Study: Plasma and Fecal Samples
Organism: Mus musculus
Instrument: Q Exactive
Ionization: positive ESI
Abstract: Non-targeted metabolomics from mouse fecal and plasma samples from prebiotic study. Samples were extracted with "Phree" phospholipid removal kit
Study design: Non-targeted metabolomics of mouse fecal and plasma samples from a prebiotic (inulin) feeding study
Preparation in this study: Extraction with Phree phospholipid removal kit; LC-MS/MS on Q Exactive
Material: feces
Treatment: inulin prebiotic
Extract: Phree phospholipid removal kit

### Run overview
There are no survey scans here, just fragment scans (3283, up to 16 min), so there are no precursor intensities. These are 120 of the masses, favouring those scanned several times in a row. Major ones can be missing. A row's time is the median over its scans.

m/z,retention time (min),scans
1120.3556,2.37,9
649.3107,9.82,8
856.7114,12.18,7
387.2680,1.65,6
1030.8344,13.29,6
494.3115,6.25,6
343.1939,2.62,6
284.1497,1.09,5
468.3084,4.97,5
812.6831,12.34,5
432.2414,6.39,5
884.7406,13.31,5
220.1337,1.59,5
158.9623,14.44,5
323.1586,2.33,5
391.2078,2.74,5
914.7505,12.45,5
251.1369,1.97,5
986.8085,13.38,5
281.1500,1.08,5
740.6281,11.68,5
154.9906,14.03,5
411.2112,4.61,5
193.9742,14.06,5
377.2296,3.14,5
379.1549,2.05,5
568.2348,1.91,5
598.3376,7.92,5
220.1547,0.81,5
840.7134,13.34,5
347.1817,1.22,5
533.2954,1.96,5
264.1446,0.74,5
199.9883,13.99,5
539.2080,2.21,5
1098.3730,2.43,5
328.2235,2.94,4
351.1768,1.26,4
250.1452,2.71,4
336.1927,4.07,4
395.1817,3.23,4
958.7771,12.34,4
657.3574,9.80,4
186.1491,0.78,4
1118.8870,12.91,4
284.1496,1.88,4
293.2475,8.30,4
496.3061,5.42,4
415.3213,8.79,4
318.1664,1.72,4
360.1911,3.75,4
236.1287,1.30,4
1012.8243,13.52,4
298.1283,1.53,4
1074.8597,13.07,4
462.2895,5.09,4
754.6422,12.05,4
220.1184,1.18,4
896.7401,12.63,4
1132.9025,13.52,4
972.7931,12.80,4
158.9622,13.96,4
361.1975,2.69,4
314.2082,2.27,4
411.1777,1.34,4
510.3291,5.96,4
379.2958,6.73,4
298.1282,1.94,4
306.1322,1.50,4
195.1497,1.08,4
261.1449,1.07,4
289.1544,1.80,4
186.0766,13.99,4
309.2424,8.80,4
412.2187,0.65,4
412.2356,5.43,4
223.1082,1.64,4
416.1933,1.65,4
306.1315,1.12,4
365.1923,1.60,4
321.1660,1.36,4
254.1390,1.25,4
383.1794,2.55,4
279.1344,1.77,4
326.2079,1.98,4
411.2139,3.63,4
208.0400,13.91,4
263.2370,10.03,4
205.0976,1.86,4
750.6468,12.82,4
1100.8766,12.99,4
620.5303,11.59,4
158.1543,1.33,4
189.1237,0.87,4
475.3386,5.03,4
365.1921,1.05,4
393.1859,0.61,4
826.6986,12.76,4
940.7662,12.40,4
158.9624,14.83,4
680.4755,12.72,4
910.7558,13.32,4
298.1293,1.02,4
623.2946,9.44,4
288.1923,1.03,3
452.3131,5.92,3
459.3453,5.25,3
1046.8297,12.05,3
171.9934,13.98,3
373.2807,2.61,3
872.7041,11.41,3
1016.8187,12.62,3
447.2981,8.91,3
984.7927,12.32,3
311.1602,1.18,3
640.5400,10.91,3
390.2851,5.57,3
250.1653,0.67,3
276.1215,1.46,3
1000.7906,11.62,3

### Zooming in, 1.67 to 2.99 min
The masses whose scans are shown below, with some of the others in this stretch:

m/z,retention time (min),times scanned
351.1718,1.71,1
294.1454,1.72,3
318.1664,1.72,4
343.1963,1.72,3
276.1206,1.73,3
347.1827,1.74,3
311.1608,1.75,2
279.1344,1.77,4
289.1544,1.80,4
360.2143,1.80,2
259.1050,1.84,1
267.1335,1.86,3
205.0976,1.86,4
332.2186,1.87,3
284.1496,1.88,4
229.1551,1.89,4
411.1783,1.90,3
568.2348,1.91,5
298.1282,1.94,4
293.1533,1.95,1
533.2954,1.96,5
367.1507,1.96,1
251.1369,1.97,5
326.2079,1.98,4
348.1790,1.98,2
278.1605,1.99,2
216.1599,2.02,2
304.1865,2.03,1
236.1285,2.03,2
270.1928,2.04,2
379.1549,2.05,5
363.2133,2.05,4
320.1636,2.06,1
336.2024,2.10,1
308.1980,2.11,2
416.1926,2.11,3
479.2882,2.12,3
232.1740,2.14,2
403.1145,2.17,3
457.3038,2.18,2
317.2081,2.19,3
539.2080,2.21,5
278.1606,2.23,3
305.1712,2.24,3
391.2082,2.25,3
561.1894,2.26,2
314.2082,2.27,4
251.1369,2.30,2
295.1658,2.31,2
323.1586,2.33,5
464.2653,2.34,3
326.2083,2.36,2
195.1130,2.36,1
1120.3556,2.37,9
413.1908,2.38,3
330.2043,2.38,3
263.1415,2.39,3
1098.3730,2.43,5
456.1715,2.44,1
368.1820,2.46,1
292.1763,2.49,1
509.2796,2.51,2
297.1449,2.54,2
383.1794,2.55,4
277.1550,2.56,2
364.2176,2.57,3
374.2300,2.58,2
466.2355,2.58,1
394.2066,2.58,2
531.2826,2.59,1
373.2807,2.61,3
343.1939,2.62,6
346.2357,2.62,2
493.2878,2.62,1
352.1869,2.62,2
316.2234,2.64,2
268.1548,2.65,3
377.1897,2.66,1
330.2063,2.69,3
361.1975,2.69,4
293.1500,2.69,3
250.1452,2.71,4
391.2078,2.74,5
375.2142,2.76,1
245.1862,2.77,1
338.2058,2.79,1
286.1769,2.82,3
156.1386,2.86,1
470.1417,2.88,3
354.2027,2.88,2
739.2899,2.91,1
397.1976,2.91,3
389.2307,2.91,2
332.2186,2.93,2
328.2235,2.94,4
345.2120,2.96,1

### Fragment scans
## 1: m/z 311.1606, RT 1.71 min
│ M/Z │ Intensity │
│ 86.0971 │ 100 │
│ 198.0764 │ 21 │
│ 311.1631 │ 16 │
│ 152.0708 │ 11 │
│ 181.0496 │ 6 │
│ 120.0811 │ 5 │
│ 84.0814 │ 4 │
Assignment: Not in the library, but it fragments like Ile-Tyr (CCC(C)C(N)C(=O)NC(Cc1ccc(O)cc1)C(=O)O) offset by +15.9949 = +O. Likely C15H22N2O5, observed as [M+H]+. Probably an extra oxygen (hydroxylated or oxidized form); the site is not known. The scaffold is a hypothesis.
Peak formulas, by exact mass:
  m/z 84.0814 C5H10N+
  m/z 86.0971 C5H12N+
  m/z 120.0811 C8H10N+
  m/z 152.0708 C8H10NO2+
  m/z 181.0496 C9H9O4+
  m/z 198.0764 C9H12NO4+
  m/z 311.1631 C15H23N2O5+ (precursor)

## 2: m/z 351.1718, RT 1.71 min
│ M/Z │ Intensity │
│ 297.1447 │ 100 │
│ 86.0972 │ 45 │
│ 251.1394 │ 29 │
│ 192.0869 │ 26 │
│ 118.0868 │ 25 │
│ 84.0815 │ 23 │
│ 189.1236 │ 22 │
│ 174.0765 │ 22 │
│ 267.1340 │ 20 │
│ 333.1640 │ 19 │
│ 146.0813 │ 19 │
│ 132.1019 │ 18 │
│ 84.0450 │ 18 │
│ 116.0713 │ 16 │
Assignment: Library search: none. No confident formula. By mass alone: 146.0813 C6H12NO3+, 118.0868 C5H12NO2+, 116.0713 C5H10NO2+, 86.0972 C5H12N+, 84.0815 C5H10N+, 84.0450 C4H6NO+. Often a marker: 86.0972 (leucine or isoleucine immonium), 84.0815 (lysine or pipecolate immonium), 84.0450 (glutamate or glutamine fragment); isomers are possible.

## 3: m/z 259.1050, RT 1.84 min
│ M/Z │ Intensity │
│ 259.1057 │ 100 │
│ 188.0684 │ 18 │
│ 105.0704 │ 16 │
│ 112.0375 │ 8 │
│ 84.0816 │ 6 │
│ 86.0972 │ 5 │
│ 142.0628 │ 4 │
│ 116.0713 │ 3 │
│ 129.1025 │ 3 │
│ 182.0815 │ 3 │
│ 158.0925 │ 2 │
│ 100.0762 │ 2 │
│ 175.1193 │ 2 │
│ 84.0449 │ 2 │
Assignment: Ion C12H16N2NaO3+, likely [M+Na]+ of C12H16N2O3; structure open. Likely class: Carboxylic acids and derivatives.
Peak formulas, by exact mass:
  m/z 84.0449 C4H6NO+
  m/z 84.0816 C5H10N+
  m/z 86.0972 C5H12N+
  m/z 100.0762 C5H10NO+
  m/z 105.0704 C8H9+
  m/z 112.0375 C3H7NNaO2+
  m/z 116.0713 C5H10NO2+
  m/z 129.1025 C6H13N2O+
  m/z 142.0628 C8H9NNa+
  m/z 182.0815 C9H12NO3+ (C3H4NNa lost)
  m/z 188.0684 C9H11NNaO2+ (C3H5NO lost)
  m/z 259.1057 C12H16N2NaO3+ (precursor)

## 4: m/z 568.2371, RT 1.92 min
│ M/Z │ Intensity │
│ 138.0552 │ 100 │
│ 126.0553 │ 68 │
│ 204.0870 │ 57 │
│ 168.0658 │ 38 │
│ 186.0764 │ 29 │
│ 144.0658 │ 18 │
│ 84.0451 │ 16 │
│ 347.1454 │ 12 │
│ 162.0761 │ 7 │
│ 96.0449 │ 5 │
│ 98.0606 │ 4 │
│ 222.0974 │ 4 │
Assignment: Ion C22H38N3O14+, likely [M+H]+ of C22H37N3O14; structure open. Likely class: Organooxygen compounds.
Candidates for C22H37N3O14 [M+H]+, with the chance of each:
  (NAG)(NAM)-A, CC(=O)NC1C(OC2C(CO)OC(O)C(NC(C)=O)C2OC(C)C(=O)NC(C)C(=O)O)OC(CO)C(O)C1O 0.11
  CC(=O)NC1C(O)OC(CO)C(OC2OC(CO)C(O)C(OC(C)C(=O)NC(C)C(=O)O)C2NC(C)=O)C1O (in silico) 0.05
  not listed 0.84
Peak formulas, by exact mass:
  m/z 84.0451 C4H6NO+
  m/z 96.0449 C5H6NO+
  m/z 98.0606 C5H8NO+
  m/z 126.0553 C6H8NO2+
  m/z 138.0552 C7H8NO2+
  m/z 144.0658 C6H10NO3+
  m/z 162.0761 C6H12NO4+
  m/z 168.0658 C8H10NO3+
  m/z 186.0764 C8H12NO4+
  m/z 204.0870 C8H14NO5+
  m/z 222.0974 C8H16NO6+
  m/z 347.1454 C14H23N2O8+

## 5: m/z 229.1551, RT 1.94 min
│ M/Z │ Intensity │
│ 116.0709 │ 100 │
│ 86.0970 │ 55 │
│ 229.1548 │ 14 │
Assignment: Ion C11H21N2O3+, likely [M+H]+ of C11H20N2O3; structure open. Likely class: Carboxylic acids and derivatives.
Candidates for C11H20N2O3 [M+H]+, with the chance of each:
  H-Ile-Pro-OH, CCC(C)C(N)C(=O)N1CCCC1C(=O)O 0.29
  Leucylproline, CC(C)CC(N)C(=O)N1CCCC1C(=O)O 0.17
  not listed 0.54
Peak formulas, by exact mass:
  m/z 86.0970 C5H12N+
  m/z 116.0709 C5H10NO2+
  m/z 229.1548 C11H21N2O3+ (precursor)

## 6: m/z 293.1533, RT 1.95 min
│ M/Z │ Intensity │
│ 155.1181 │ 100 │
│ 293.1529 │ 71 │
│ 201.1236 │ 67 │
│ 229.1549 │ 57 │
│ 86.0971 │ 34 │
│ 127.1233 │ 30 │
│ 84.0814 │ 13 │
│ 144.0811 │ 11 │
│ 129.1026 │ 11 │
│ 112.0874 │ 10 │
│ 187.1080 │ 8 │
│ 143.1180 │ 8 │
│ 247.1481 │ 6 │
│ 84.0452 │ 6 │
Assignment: Best formula C12H24N2O4S as [M+H]+; not identified further.
Peak formulas, by exact mass:
  m/z 84.0452 C4H6NO+
  m/z 84.0814 C5H10N+
  m/z 86.0971 C5H12N+
  m/z 127.1233 C7H15N2+
  m/z 129.1026 C6H13N2O+
  m/z 143.1180 C7H15N2O+
  m/z 144.0811 C10H10N+
  m/z 155.1181 C8H15N2O+
  m/z 187.1080 C8H15N2O3+
  m/z 201.1236 C9H17N2O3+ (C3H8OS lost)
  m/z 229.1549 C11H21N2O3+ (CH4OS lost)
  m/z 247.1481 C11H23N2O2S+ (CH2O2 lost)
  m/z 293.1529 C12H25N2O4S+ (precursor)

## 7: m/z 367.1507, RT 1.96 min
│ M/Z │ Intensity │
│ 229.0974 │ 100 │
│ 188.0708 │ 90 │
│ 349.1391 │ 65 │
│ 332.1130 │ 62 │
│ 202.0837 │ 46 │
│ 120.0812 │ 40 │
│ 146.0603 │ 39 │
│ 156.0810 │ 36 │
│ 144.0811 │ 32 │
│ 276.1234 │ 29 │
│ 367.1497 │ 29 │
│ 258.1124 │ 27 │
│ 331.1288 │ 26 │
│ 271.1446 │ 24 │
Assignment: Likely 1-beta-D-Glucopyranosyl-L-tryptophan, NC(Cc1cn(C2OC(CO)C(O)C(O)C2O)c2ccccc12)C(=O)O or a close isomer (C17H22N2O7, [M+H]+).
Peak formulas, by exact mass:
  m/z 120.0812 C8H10N+
  m/z 144.0811 C10H10N+
  m/z 146.0603 C9H8NO+
  m/z 156.0810 C11H10N+
  m/z 188.0708 C11H10NO2+
  m/z 229.0974 C13H13N2O2+
  m/z 258.1124 C15H16NO3+
  m/z 271.1446 C16H19N2O2+ (CH4O5 lost)
  m/z 276.1234 C15H18NO4+ (C2H5NO3 lost)
  m/z 331.1288 C17H19N2O5+ (2 H2O lost)
  m/z 332.1130 C17H18NO6+ (H2O + NH3 lost)
  m/z 349.1391 C17H21N2O6+ (H2O lost)
  m/z 367.1497 C17H23N2O7+ (precursor)

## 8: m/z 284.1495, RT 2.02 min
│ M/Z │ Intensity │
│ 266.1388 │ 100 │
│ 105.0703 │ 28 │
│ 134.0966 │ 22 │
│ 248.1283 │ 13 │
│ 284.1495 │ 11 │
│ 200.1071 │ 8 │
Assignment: Ion C14H22NO5+, likely [M+H]+ of C14H21NO5; structure open.
Candidates for C14H21NO5 [M+H]+, with the chance of each:
  3,4,5,6-tetrahydroxy-2-(2-phenylethylamino)hexanal, O=CC(NCCc1ccccc1)C(O)C(O)C(O)CO 0.14
  OCC1OC(O)(CNCCc2ccccc2)C(O)C1O (in silico) 0.05
  OC1COC(O)(CNCCc2ccccc2)C(O)C1O (in silico) 0.05
  OCC1(O)OC(CNCCc2ccccc2)C(O)C1O 0.03
  not listed 0.73
Peak formulas, by exact mass:
  m/z 105.0703 C8H9+
  m/z 134.0966 C9H12N+
  m/z 200.1071 C13H14NO+
  m/z 248.1283 C14H18NO3+ (2 H2O lost)
  m/z 266.1388 C14H20NO4+ (H2O lost)
  m/z 284.1495 C14H22NO5+ (precursor)

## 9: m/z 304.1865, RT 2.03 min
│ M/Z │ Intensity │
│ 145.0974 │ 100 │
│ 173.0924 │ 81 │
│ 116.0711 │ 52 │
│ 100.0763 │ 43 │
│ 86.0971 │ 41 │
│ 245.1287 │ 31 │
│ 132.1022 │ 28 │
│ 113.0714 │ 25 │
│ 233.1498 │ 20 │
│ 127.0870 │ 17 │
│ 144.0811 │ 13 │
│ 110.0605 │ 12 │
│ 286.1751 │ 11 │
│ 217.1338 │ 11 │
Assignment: Ion C13H26N3O5+, likely [M+H]+ of C13H25N3O5; structure open. Likely class: Polypeptides.
Candidates for C13H25N3O5 [M+H]+, with the chance of each:
  Ala-Thr-Leu, CC(C)CC(NC(=O)C(NC(=O)C(C)N)C(C)O)C(=O)O 0.10
  Thr-Ala-Leu, CC(C)CC(NC(=O)C(C)NC(=O)C(N)C(C)O)C(=O)O 0.06
  Ala-Thr-Ile, CCC(C)C(NC(=O)C(NC(=O)C(C)N)C(C)O)C(=O)O 0.04
  not listed 0.80
Peak formulas, by exact mass:
  m/z 86.0971 C5H12N+
  m/z 100.0763 C5H10NO+
  m/z 110.0605 C6H8NO+
  m/z 113.0714 C5H9N2O+
  m/z 116.0711 C5H10NO2+
  m/z 127.0870 C6H11N2O+
  m/z 132.1022 C6H14NO2+
  m/z 144.0811 C10H10N+
  m/z 145.0974 C6H13N2O2+
  m/z 173.0924 C7H13N2O3+
  m/z 233.1498 C10H21N2O4+ (C3H5NO lost)

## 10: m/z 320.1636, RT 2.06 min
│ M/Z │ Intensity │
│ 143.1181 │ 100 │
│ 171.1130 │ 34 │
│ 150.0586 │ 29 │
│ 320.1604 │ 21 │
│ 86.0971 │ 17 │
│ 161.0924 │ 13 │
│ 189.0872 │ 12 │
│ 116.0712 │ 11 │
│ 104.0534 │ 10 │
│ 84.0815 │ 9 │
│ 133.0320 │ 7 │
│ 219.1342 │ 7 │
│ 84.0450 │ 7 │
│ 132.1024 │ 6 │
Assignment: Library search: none. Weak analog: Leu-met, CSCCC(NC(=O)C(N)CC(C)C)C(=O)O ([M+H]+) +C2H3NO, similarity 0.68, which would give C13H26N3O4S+. Ranked ion formulas (unconfirmed): C13H26N3O4S+ 0.81. Top candidate: [M+H]+ of C13H25N3O4S. Assuming C13H26N3O4S+: assigned product ions: 219.1342 C9H19N2O4+, 189.0872 C7H13N2O4+, 171.1130 C8H15N2O2+, 161.0924 C6H13N2O3+, 150.0586 C5H12NO2S+, 143.1181 C7H15N2O+, 133.0320 C5H9O2S+, 132.1024 C6H14NO2+, 116.0712 C5H10NO2+, 104.0534 C4H10NS+, 86.0971 C5H12N+, 84.0815 C5H10N+, 84.0450 C4H6NO+.

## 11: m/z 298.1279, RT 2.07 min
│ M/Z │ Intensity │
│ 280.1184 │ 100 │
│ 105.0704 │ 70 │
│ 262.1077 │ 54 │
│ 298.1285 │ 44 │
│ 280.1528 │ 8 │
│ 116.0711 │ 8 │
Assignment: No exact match. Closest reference: a known compound, OCC(O)CNCC(O)c1ccccc1 ([M+H]+ 212.1281), shifted by +86.0004 (+C3H2O3). Formula C14H19NO6, [M+H]+. Treat the relationship as a lead only.
Peak formulas, by exact mass:
  m/z 105.0704 C8H9+
  m/z 262.1077 C14H16NO4+ (2 H2O lost)
  m/z 280.1184 C14H18NO5+ (H2O lost)
  m/z 298.1285 C14H20NO6+ (precursor)

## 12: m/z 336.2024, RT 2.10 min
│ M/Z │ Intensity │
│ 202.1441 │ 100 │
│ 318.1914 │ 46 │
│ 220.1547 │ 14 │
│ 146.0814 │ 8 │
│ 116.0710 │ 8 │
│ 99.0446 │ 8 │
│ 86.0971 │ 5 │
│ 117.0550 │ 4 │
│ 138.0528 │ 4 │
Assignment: Best formula C15H29NO7 as [M+H]+; not identified further.
Peak formulas, by exact mass:
  m/z 86.0971 C5H12N+
  m/z 99.0446 C5H7O2+
  m/z 116.0710 C5H10NO2+
  m/z 117.0550 C5H9O3+
  m/z 146.0814 C6H12NO3+
  m/z 202.1441 C10H20NO3+
  m/z 220.1547 C10H22NO4+
  m/z 318.1914 C15H28NO6+ (H2O lost)

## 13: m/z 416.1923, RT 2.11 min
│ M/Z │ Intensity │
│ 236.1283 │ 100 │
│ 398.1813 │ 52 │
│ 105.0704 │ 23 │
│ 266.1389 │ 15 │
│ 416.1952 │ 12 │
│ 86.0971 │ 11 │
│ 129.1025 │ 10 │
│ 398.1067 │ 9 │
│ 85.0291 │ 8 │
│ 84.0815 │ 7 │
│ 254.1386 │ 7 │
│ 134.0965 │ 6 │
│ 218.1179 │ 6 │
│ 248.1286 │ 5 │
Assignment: Tentative composition C19H30NO9+.
Peak formulas, by exact mass:
  m/z 84.0815 C5H10N+
  m/z 85.0291 C4H5O2+
  m/z 86.0971 C5H12N+
  m/z 105.0704 C8H9+
  m/z 134.0965 C9H12N+
  m/z 218.1179 C13H16NO2+
  m/z 236.1283 C13H18NO3+
  m/z 248.1286 C14H18NO3+
  m/z 254.1386 C13H20NO4+
  m/z 266.1389 C14H20NO4+
  m/z 398.1813 C19H28NO8+ (H2O lost)
  m/z 416.1952 C19H30NO9+ (precursor)

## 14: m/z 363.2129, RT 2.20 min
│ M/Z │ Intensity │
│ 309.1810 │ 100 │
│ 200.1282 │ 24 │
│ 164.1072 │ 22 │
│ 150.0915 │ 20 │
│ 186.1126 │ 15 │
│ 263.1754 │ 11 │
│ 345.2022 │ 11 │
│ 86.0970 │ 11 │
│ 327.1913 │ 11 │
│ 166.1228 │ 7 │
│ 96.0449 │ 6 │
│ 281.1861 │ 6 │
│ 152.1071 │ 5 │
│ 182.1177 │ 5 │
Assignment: Ion C16H31N2O7+, likely [M+H]+ of C16H30N2O7; structure open.
Peak formulas, by exact mass:
  m/z 86.0970 C5H12N+
  m/z 96.0449 C5H6NO+
  m/z 150.0915 C9H12NO+
  m/z 152.1071 C9H14NO+
  m/z 164.1072 C10H14NO+
  m/z 166.1228 C10H16NO+
  m/z 182.1177 C10H16NO2+
  m/z 186.1126 C9H16NO3+
  m/z 200.1282 C10H18NO3+
  m/z 263.1754 C15H23N2O2+
  m/z 281.1861 C15H25N2O3+
  m/z 309.1810 C16H25N2O4+ (3 H2O lost)
  m/z 327.1913 C16H27N2O5+ (2 H2O lost)
  m/z 345.2022 C16H29N2O6+ (H2O lost)

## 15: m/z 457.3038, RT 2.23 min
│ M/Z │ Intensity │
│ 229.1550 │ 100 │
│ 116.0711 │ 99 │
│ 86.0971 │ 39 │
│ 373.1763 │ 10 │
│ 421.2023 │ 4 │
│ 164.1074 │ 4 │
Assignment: The ion is C22H41N4O6+. Likely class: Carboxylic acids and derivatives.
Peak formulas, by exact mass:
  m/z 86.0971 C5H12N+
  m/z 116.0711 C5H10NO2+
  m/z 164.1074 C10H14NO+
  m/z 229.1550 C11H21N2O3+

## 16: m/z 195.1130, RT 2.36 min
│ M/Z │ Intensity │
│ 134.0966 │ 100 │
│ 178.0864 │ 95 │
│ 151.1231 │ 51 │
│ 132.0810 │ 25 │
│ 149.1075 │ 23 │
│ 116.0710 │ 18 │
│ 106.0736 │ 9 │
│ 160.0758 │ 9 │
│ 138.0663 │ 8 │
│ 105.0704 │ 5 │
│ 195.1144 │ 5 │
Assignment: The ion is C10H15N2O2+.
Peak formulas, by exact mass:
  m/z 105.0704 C8H9+ (C2H6N2O2 lost)
  m/z 116.0710 C5H10NO2+ (C5H5N lost)
  m/z 132.0810 C9H10N+ (CH5NO2 lost)
  m/z 134.0966 C9H12N+ (CH3NO2 lost)
  m/z 149.1075 C9H13N2+ (CH2O2 lost)
  m/z 151.1231 C9H15N2+ (CO2 lost)
  m/z 160.0758 C10H10NO+ (H2O + NH3 lost)
  m/z 178.0864 C10H12NO2+ (NH3 lost)
  m/z 195.1144 C10H15N2O2+ (precursor)

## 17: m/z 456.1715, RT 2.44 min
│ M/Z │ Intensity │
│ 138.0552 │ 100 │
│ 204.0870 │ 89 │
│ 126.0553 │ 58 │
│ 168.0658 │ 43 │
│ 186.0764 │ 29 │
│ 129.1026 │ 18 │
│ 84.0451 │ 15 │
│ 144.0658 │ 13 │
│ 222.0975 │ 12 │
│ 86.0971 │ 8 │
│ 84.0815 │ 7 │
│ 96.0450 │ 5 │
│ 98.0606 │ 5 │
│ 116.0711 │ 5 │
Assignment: Ion C17H30NO13+, likely [M+H]+ of C17H29NO13; structure open. Likely class: Organooxygen compounds.
Peak formulas, by exact mass:
  m/z 84.0451 C4H6NO+
  m/z 84.0815 C5H10N+
  m/z 86.0971 C5H12N+
  m/z 96.0450 C5H6NO+
  m/z 98.0606 C5H8NO+
  m/z 116.0711 C5H10NO2+
  m/z 126.0553 C6H8NO2+
  m/z 138.0552 C7H8NO2+
  m/z 144.0658 C6H10NO3+
  m/z 168.0658 C8H10NO3+
  m/z 186.0764 C8H12NO4+
  m/z 204.0870 C8H14NO5+
  m/z 222.0975 C8H16NO6+

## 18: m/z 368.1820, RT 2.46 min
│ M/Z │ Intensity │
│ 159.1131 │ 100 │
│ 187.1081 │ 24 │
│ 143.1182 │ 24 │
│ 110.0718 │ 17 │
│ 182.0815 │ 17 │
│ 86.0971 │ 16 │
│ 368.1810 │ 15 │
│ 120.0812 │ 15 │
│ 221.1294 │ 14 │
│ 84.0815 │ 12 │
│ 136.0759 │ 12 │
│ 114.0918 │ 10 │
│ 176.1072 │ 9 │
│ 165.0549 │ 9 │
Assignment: Ion C17H26N3O6+, likely [M+H]+ of C17H25N3O6; structure open.
Peak formulas, by exact mass:
  m/z 84.0815 C5H10N+
  m/z 86.0971 C5H12N+
  m/z 110.0718 C5H8N3+
  m/z 114.0918 C6H12NO+
  m/z 120.0812 C8H10N+
  m/z 136.0759 C8H10NO+
  m/z 143.1182 C7H15N2O+
  m/z 159.1131 C7H15N2O2+
  m/z 165.0549 C9H9O3+
  m/z 176.1072 C11H14NO+
  m/z 182.0815 C9H12NO3+
  m/z 187.1081 C8H15N2O3+
  m/z 221.1294 C12H17N2O2+
  m/z 368.1810 C17H26N3O6+ (precursor)

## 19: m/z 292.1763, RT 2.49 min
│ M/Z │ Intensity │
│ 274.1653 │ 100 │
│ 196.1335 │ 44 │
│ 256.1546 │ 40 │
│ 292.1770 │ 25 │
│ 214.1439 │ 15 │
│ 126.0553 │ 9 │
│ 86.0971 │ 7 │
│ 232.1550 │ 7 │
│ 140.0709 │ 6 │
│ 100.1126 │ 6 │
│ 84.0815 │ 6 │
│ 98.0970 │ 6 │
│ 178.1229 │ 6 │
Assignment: Ion C13H26NO6+, likely [M+H]+ of C13H25NO6; structure open.
Peak formulas, by exact mass:
  m/z 84.0815 C5H10N+
  m/z 86.0971 C5H12N+
  m/z 98.0970 C6H12N+
  m/z 100.1126 C6H14N+
  m/z 126.0553 C6H8NO2+
  m/z 140.0709 C7H10NO2+
  m/z 178.1229 C11H16NO+
  m/z 196.1335 C11H18NO2+
  m/z 214.1439 C11H20NO3+ (C2H6O3 lost)
  m/z 232.1550 C11H22NO4+ (C2H4O2 lost)
  m/z 256.1546 C13H22NO4+ (2 H2O lost)
  m/z 274.1653 C13H24NO5+ (H2O lost)
  m/z 292.1770 C13H26NO6+ (precursor)

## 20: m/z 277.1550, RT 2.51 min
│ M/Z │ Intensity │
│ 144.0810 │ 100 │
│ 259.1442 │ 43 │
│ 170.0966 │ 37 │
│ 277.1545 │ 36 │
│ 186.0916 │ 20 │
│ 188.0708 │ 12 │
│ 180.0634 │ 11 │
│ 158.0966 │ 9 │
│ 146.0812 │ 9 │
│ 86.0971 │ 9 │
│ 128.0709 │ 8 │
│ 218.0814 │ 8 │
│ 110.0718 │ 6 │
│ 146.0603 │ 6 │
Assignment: Ion C15H21N2O3+, likely [M+H]+ of C15H20N2O3; structure open. Likely class: Indoles and derivatives.
Peak formulas, by exact mass:
  m/z 86.0971 C5H12N+
  m/z 128.0709 C6H10NO2+
  m/z 144.0810 C10H10N+
  m/z 146.0603 C9H8NO+
  m/z 146.0812 C6H12NO3+
  m/z 158.0966 C11H12N+
  m/z 170.0966 C12H12N+
  m/z 186.0916 C12H12NO+ (C3H9NO2 lost)
  m/z 188.0708 C11H10NO2+ (C4H11NO lost)
  m/z 218.0814 C12H12NO3+ (C3H9N lost)
  m/z 259.1442 C15H19N2O2+ (H2O lost)
  m/z 277.1545 C15H21N2O3+ (precursor)

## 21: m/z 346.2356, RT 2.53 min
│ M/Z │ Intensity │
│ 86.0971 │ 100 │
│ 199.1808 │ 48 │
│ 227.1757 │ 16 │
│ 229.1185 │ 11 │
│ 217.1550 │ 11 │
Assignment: [M+H]+ of C16H31N3O5; a weak lead is Leu-Leu-Thr, CC(C)CC(N)C(=O)NC(CC(C)C)C(=O)NC(C(=O)O)C(C)O or something close to it. Likely class: Polypeptides.
Peak formulas, by exact mass:
  m/z 86.0971 C5H12N+
  m/z 199.1808 C11H23N2O+
  m/z 217.1550 C10H21N2O3+
  m/z 227.1757 C12H23N2O2+
  m/z 229.1185 C10H17N2O4+

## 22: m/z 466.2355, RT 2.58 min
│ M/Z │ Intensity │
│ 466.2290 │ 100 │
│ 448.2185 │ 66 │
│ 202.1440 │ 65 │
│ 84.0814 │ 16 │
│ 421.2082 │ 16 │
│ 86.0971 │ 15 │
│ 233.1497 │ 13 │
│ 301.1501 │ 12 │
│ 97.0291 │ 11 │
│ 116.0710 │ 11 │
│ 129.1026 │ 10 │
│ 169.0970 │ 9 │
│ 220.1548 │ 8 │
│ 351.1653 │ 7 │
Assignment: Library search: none. No confident formula. By mass alone: 129.1026 C6H13N2O+, 116.0710 C5H10NO2+, 97.0291 C5H5O2+, 86.0971 C5H12N+, 84.0814 C5H10N+. Often a marker: 86.0971 (leucine or isoleucine immonium), 84.0814 (lysine or pipecolate immonium); isomers are possible.

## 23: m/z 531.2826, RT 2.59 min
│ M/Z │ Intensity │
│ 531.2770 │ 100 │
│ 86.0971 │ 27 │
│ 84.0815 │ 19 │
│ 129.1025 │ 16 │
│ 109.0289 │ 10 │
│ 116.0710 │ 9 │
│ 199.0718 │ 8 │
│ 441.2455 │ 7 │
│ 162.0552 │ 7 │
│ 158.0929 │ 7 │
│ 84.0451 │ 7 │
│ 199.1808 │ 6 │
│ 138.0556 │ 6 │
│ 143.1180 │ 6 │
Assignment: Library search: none. No confident formula. By mass alone: 158.0929 C6H12N3O2+, 143.1180 C7H15N2O+, 138.0556 C7H8NO2+, 129.1025 C6H13N2O+, 116.0710 C5H10NO2+, 109.0289 C6H5O2+, 86.0971 C5H12N+, 84.0815 C5H10N+, 84.0451 C4H6NO+. Often a marker: 86.0971 (leucine or isoleucine immonium), 84.0815 (lysine or pipecolate immonium), 84.0451 (glutamate or glutamine fragment); isomers are possible.

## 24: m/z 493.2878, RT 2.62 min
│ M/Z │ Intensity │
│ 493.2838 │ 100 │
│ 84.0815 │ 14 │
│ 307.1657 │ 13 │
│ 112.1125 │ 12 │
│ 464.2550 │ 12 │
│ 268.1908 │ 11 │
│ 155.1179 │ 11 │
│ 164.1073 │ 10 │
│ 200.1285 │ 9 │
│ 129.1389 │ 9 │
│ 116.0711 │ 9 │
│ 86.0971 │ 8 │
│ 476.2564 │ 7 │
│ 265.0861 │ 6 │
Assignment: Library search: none. No confident formula. By mass alone: 164.1073 C10H14NO+, 129.1389 C7H17N2+, 116.0711 C5H10NO2+, 112.1125 C7H14N+, 86.0971 C5H12N+, 84.0815 C5H10N+. Often a marker: 86.0971 (leucine or isoleucine immonium), 84.0815 (lysine or pipecolate immonium); isomers are possible.

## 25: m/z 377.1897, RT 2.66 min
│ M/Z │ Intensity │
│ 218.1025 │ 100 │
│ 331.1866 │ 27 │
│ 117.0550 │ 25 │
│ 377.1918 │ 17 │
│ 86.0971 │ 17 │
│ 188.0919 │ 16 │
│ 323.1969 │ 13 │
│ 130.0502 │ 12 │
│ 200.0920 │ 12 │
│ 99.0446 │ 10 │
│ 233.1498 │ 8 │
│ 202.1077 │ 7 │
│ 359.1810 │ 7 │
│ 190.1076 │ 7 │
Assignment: Ion C16H29N2O8+, likely [M+H]+ of C16H28N2O8; structure open. Likely class: Carboxylic acids and derivatives.
Peak formulas, by exact mass:
  m/z 86.0971 C5H12N+
  m/z 99.0446 C5H7O2+
  m/z 117.0550 C5H9O3+
  m/z 130.0502 C5H8NO3+
  m/z 188.0919 C8H14NO4+
  m/z 190.1076 C8H16NO4+
  m/z 200.0920 C9H14NO4+
  m/z 202.1077 C9H16NO4+
  m/z 218.1025 C9H16NO5+
  m/z 233.1498 C10H21N2O4+
  m/z 331.1866 C15H27N2O6+ (CH2O2 lost)
  m/z 359.1810 C16H27N2O7+ (H2O lost)
  m/z 377.1918 C16H29N2O8+ (precursor)

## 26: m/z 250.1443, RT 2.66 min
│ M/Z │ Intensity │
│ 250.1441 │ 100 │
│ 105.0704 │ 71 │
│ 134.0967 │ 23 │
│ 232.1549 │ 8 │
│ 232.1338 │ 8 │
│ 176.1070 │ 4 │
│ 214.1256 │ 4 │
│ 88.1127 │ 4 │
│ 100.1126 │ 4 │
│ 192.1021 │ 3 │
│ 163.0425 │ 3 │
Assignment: Tentative composition C14H20NO3+.
Peak formulas, by exact mass:
  m/z 88.1127 C5H14N+
  m/z 100.1126 C6H14N+
  m/z 105.0704 C8H9+
  m/z 134.0967 C9H12N+
  m/z 176.1070 C11H14NO+ (C3H6O2 lost)
  m/z 192.1021 C11H14NO2+ (C3H6O lost)
  m/z 232.1338 C14H18NO2+ (H2O lost)
  m/z 250.1441 C14H20NO3+ (precursor)

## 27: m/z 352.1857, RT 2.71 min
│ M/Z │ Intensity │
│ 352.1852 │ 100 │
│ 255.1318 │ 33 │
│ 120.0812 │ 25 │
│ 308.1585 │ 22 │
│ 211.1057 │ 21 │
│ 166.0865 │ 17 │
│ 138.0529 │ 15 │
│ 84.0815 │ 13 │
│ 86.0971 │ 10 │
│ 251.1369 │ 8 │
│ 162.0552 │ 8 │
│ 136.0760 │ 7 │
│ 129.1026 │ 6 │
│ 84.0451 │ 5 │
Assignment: Ion C15H27N3NaO5+, likely [M+Na]+ of C15H27N3O5; structure open. Likely class: Carboxylic acids and derivatives.
Peak formulas, by exact mass:
  m/z 84.0451 C4H6NO+
  m/z 84.0815 C5H10N+
  m/z 86.0971 C5H12N+
  m/z 120.0812 C8H10N+
  m/z 129.1026 C6H13N2O+
  m/z 136.0760 C8H10NO+
  m/z 138.0529 C5H9NNaO2+
  m/z 162.0552 C9H8NO2+
  m/z 166.0865 C9H12NO2+
  m/z 211.1057 C8H16N2NaO3+
  m/z 251.1369 C11H20N2NaO3+
  m/z 255.1318 C10H20N2NaO4+ (C5H7NO lost)
  m/z 308.1585 C13H23N3NaO4+ (C2H4O lost)
  m/z 352.1852 C15H27N3NaO5+ (precursor)

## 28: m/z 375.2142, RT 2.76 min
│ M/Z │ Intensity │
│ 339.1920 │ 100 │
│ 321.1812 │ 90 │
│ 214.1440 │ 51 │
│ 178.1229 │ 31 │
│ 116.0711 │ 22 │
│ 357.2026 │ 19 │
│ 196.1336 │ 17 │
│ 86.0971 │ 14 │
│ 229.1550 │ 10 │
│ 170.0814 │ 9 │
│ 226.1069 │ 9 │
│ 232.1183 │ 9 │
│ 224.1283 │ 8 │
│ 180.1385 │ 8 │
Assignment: Ion C17H31N2O7+, likely [M+H]+ of C17H30N2O7; structure open. Likely class: Carboxylic acids and derivatives.
Peak formulas, by exact mass:
  m/z 86.0971 C5H12N+
  m/z 116.0711 C5H10NO2+
  m/z 170.0814 C8H12NO3+
  m/z 178.1229 C11H16NO+
  m/z 180.1385 C11H18NO+
  m/z 196.1336 C11H18NO2+
  m/z 214.1440 C11H20NO3+
  m/z 224.1283 C12H18NO3+
  m/z 229.1550 C11H21N2O3+
  m/z 232.1183 C10H18NO5+
  m/z 321.1812 C17H25N2O4+ (3 H2O lost)
  m/z 339.1920 C17H27N2O5+ (2 H2O lost)
  m/z 357.2026 C17H29N2O6+ (H2O lost)

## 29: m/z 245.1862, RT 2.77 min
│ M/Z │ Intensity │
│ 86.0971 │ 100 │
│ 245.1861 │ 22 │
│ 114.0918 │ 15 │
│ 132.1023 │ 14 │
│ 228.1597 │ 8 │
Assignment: Ion C12H25N2O3+, likely [M+H]+ of C12H24N2O3; structure open. Likely class: Carboxylic acids and derivatives.
Candidates for C12H24N2O3 [M+H]+, with the chance of each:
  2-(6-aminohexanoylamino)-4-methylpentanoic acid, CC(C)CC(NC(=O)CCCCCN)C(=O)O 0.22
  2-(6-aminohexanoylamino)-3-methylpentanoic acid, CCC(C)C(NC(=O)CCCCCN)C(=O)O 0.08
  N-(6-aminohexanoyl)-6-aminohexanoic acid, NCCCCCC(=O)NCCCCCC(=O)O 0.07
  not listed 0.63
Peak formulas, by exact mass:
  m/z 86.0971 C5H12N+
  m/z 114.0918 C6H12NO+
  m/z 132.1023 C6H14NO2+
  m/z 228.1597 C12H22NO3+ (NH3 lost)
  m/z 245.1861 C12H25N2O3+ (precursor)

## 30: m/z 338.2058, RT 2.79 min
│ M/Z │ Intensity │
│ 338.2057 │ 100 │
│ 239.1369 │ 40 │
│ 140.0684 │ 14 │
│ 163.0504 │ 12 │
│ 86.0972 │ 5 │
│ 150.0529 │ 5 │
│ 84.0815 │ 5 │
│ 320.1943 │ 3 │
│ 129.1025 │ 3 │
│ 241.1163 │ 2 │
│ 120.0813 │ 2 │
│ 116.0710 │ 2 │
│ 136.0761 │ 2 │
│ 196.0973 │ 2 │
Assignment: Ion C15H29N3NaO4+, likely [M+Na]+ of C15H29N3O4; structure open.
Candidates for C15H29N3O4 [M+Na]+, with the chance of each:
  CC(C)C(N)C(=O)NC(C(=O)NC(C(=O)O)C(C)C)C(C)C 0.39
  2-[2-(2-aminopentanoylamino)pentanoylamino]pentanoic acid, CCCC(N)C(=O)NC(CCC)C(=O)NC(CCC)C(=O)O 0.12
  not listed 0.49
Peak formulas, by exact mass:
  m/z 84.0815 C5H10N+
  m/z 86.0972 C5H12N+
  m/z 116.0710 C5H10NO2+
  m/z 120.0813 C8H10N+
  m/z 129.1025 C6H13N2O+
  m/z 136.0761 C8H10NO+
  m/z 140.0684 C5H11NNaO2+
  m/z 150.0529 C6H9NNaO2+
  m/z 163.0504 C8H7N2O2+
  m/z 196.0973 C10H14NO3+
  m/z 239.1369 C10H20N2NaO3+ (C5H9NO lost)
  m/z 241.1163 C9H18N2NaO4+ (C6H11N lost)
  m/z 320.1943 C15H27N3NaO3+ (H2O lost)
  m/z 338.2057 C15H29N3NaO4+ (precursor)

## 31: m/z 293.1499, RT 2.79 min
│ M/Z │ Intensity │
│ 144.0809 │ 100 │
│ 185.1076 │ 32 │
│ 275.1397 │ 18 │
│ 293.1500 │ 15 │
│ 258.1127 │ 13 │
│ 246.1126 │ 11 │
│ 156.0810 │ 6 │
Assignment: Ion C15H21N2O4+, likely [M+H]+ of C15H20N2O4; structure open.
Candidates for C15H20N2O4 [M+H]+, with the chance of each:
  2-[2-(1H-indol-3-yl)ethylamino]oxane-3,4,5-triol, OC1COC(NCCc2c[nH]c3ccccc23)C(O)C1O 0.08
  OCC(O)C(O)C(O)C1NCCc2c1[nH]c1ccccc21 (in silico) 0.08
  not listed 0.84
Peak formulas, by exact mass:
  m/z 144.0809 C10H10N+
  m/z 156.0810 C11H10N+
  m/z 185.1076 C12H13N2+
  m/z 246.1126 C14H16NO3+ (CH5NO lost)
  m/z 258.1127 C15H16NO3+ (H2O + NH3 lost)
  m/z 275.1397 C15H19N2O3+ (H2O lost)
  m/z 293.1500 C15H21N2O4+ (precursor)

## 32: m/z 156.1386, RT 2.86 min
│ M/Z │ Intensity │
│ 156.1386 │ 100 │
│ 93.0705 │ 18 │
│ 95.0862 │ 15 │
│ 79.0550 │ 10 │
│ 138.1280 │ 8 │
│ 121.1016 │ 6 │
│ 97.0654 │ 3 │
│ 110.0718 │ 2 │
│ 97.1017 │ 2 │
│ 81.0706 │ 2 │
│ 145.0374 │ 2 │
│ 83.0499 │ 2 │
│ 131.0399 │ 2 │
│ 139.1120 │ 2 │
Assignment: The ion is C9H18NO+. May be an in-source fragment.
Peak formulas, by exact mass:
  m/z 79.0550 C6H7+
  m/z 81.0706 C6H9+ (C3H9NO lost)
  m/z 83.0499 C5H7O+ (C4H11N lost)
  m/z 93.0705 C7H9+
  m/z 95.0862 C7H11+ (C2H7NO lost)
  m/z 97.0654 C6H9O+ (C3H9N lost)
  m/z 97.1017 C7H13+ (C2H5NO lost)
  m/z 121.1016 C9H13+ (H2O + NH3 lost)
  m/z 138.1280 C9H16N+ (H2O lost)
  m/z 139.1120 C9H15O+ (NH3 lost)
  m/z 156.1386 C9H18NO+ (precursor)

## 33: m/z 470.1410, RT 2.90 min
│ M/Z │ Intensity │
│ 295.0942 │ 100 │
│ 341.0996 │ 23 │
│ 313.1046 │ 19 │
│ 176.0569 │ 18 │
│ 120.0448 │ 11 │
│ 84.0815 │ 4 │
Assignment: Ion C20H20N7O7+, likely [M+H]+ of C20H19N7O7; structure open. Likely class: Carboxylic acids and derivatives.
Candidates for C20H19N7O7 [M+H]+, with the chance of each:
  N=c1nc(O)c2nc(CN(C=O)c3ccc(C(=O)NC(CCC(=O)O)C(=O)O)cc3)cnc2[nH]1 0.45
  not listed 0.55
Peak formulas, by exact mass:
  m/z 84.0815 C5H10N+
  m/z 120.0448 C7H6NO+
  m/z 176.0569 C7H6N5O+
  m/z 341.0996 C15H13N6O4+

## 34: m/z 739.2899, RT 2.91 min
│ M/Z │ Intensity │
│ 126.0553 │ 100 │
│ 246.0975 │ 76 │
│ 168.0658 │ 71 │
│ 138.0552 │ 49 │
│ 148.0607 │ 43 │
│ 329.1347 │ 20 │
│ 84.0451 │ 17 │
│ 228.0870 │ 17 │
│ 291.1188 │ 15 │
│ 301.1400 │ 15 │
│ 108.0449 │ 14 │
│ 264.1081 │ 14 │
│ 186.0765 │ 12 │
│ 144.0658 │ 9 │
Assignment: Ion C29H47N4O18+, likely [M+H]+ of C29H46N4O18; structure open. Likely class: Carboxylic acids and derivatives.
Peak formulas, by exact mass:
  m/z 84.0451 C4H6NO+
  m/z 108.0449 C6H6NO+
  m/z 126.0553 C6H8NO2+
  m/z 138.0552 C7H8NO2+
  m/z 144.0658 C6H10NO3+
  m/z 148.0607 C5H10NO4+
  m/z 168.0658 C8H10NO3+
  m/z 186.0765 C8H12NO4+
  m/z 228.0870 C10H14NO5+
  m/z 246.0975 C10H16NO6+
  m/z 264.1081 C10H18NO7+
  m/z 301.1400 C13H21N2O6+

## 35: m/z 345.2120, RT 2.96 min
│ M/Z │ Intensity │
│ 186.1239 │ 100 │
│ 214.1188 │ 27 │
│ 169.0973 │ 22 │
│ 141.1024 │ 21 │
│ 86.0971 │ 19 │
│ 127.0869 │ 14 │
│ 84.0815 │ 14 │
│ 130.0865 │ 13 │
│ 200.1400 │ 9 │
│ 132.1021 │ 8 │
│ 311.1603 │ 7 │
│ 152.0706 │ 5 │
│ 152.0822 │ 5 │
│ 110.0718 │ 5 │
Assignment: Ion C15H29N4O5+, likely [M+H]+ of C15H28N4O5; structure open.
Peak formulas, by exact mass:
  m/z 84.0815 C5H10N+
  m/z 86.0971 C5H12N+
  m/z 110.0718 C5H8N3+
  m/z 127.0869 C6H11N2O+
  m/z 130.0865 C6H12NO2+
  m/z 132.1021 C6H14NO2+
  m/z 141.1024 C7H13N2O+
  m/z 152.0706 C8H10NO2+
  m/z 152.0822 C7H10N3O+
  m/z 169.0973 C8H13N2O2+
  m/z 186.1239 C8H16N3O2+
  m/z 200.1400 C9H18N3O2+
  m/z 214.1188 C9H16N3O3+

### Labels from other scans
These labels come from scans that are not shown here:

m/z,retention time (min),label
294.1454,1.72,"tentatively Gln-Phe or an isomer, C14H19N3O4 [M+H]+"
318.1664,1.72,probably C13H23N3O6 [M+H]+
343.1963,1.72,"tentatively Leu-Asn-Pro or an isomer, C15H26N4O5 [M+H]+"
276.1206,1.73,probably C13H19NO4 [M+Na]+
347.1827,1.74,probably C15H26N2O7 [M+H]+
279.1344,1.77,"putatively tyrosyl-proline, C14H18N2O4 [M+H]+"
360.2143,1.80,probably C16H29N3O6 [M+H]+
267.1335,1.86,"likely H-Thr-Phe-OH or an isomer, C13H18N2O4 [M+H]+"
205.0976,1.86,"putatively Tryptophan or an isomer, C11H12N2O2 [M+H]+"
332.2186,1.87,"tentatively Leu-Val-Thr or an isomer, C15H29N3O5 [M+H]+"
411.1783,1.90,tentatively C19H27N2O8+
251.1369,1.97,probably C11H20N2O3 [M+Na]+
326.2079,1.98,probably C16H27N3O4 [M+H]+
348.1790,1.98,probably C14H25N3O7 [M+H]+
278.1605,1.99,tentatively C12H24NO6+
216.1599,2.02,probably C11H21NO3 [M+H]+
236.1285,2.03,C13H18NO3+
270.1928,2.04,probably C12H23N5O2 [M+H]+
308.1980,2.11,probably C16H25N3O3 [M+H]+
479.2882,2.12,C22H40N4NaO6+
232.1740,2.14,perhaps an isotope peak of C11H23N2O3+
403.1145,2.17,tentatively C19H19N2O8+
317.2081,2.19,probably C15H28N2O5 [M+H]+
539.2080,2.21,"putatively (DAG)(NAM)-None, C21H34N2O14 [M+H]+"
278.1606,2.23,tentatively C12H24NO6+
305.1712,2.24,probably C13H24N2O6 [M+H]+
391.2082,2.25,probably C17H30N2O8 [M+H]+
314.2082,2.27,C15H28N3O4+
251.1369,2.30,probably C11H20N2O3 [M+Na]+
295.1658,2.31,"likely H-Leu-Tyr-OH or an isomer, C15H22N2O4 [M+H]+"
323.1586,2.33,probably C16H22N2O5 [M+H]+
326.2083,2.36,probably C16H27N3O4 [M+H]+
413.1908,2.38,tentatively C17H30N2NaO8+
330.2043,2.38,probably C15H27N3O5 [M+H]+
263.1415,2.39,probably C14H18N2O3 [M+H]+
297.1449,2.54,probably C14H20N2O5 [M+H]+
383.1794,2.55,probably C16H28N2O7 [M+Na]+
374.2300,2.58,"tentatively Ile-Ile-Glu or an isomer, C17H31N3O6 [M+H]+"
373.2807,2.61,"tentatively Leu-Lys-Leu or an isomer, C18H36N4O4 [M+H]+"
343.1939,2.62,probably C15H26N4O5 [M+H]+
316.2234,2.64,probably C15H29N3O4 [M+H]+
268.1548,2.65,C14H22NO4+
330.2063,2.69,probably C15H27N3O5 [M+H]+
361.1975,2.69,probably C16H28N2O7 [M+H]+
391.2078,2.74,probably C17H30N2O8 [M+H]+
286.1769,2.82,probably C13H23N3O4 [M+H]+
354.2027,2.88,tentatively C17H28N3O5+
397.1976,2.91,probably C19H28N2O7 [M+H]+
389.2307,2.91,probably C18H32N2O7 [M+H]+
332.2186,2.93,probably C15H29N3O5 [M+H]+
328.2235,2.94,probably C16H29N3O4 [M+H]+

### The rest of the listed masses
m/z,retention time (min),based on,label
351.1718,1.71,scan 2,unlabelled
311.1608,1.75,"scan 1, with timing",probably [M+H-2H2O]+ of the molecule that gives 347.1827 (C15H26N2O7)
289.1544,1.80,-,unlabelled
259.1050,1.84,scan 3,probably C12H16N2O3 [M+Na]+
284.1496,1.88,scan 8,probably C14H21NO5 [M+H]+
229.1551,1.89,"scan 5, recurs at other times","probably C11H20N2O3 [M+H]+ (perhaps background, or a peak's tail)"
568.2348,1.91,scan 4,probably C22H37N3O14 [M+H]+
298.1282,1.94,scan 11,probably C14H19NO6 [M+H]+
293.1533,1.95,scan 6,probably C12H24N2O4S [M+H]+
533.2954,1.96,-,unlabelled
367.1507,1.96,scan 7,"likely 1-beta-D-Glucopyranosyl-L-tryptophan or an isomer, C17H22N2O7 [M+H]+"
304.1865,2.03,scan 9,probably C13H25N3O5 [M+H]+
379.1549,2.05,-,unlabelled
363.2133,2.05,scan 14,probably C16H30N2O7 [M+H]+
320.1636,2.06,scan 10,unlabelled
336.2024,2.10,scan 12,probably C15H29NO7 [M+H]+
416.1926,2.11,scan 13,tentatively C19H30NO9+
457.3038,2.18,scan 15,C22H41N4O6+
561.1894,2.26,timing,probably [M+Na]+ of the molecule that gives 539.2080 (putatively (DAG)(NAM)-None)
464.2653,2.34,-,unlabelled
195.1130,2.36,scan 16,C10H15N2O2+
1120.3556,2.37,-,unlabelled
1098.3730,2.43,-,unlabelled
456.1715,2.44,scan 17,probably C17H29NO13 [M+H]+
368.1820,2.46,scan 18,probably C17H25N3O6 [M+H]+
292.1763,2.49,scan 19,probably C13H25NO6 [M+H]+
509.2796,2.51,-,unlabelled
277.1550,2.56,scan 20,probably C15H20N2O3 [M+H]+
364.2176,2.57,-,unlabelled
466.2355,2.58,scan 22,unlabelled
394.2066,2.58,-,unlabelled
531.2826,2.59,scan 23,unlabelled
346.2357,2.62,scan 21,"tentatively Leu-Leu-Thr or an isomer, C16H31N3O5 [M+H]+"
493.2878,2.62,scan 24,unlabelled
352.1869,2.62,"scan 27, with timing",probably [M+Na]+ of the molecule that gives 330.2063 (C15H27N3O5)
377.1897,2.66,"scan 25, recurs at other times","probably C16H28N2O8 [M+H]+ (perhaps background, or a peak's tail)"
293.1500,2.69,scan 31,probably C15H20N2O4 [M+H]+
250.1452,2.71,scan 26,tentatively C14H20NO3+
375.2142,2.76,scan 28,probably C17H30N2O7 [M+H]+
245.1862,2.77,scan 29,probably C12H24N2O3 [M+H]+
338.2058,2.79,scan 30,probably C15H29N3O4 [M+Na]+
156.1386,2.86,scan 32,C9H18NO+
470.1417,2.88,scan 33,probably C20H19N7O7 [M+H]+
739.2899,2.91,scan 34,probably C29H46N4O18 [M+H]+
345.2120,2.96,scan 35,probably C15H28N4O5 [M+H]+

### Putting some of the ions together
- At 1.74 min, 2 masses probably come from one molecule, C15H26N2O7: 347.1827 [M+H]+ and 311.1608 [M+H-2H2O]+.
- At 2.21 min, 2 masses probably come from one molecule, putatively (DAG)(NAM)-None (C21H34N2O14): 539.2080 [M+H]+ and 561.1894 [M+Na]+.
- At 2.69 min, 2 masses probably come from one molecule, C15H27N3O5: 330.2063 [M+H]+ and 352.1869 [M+Na]+.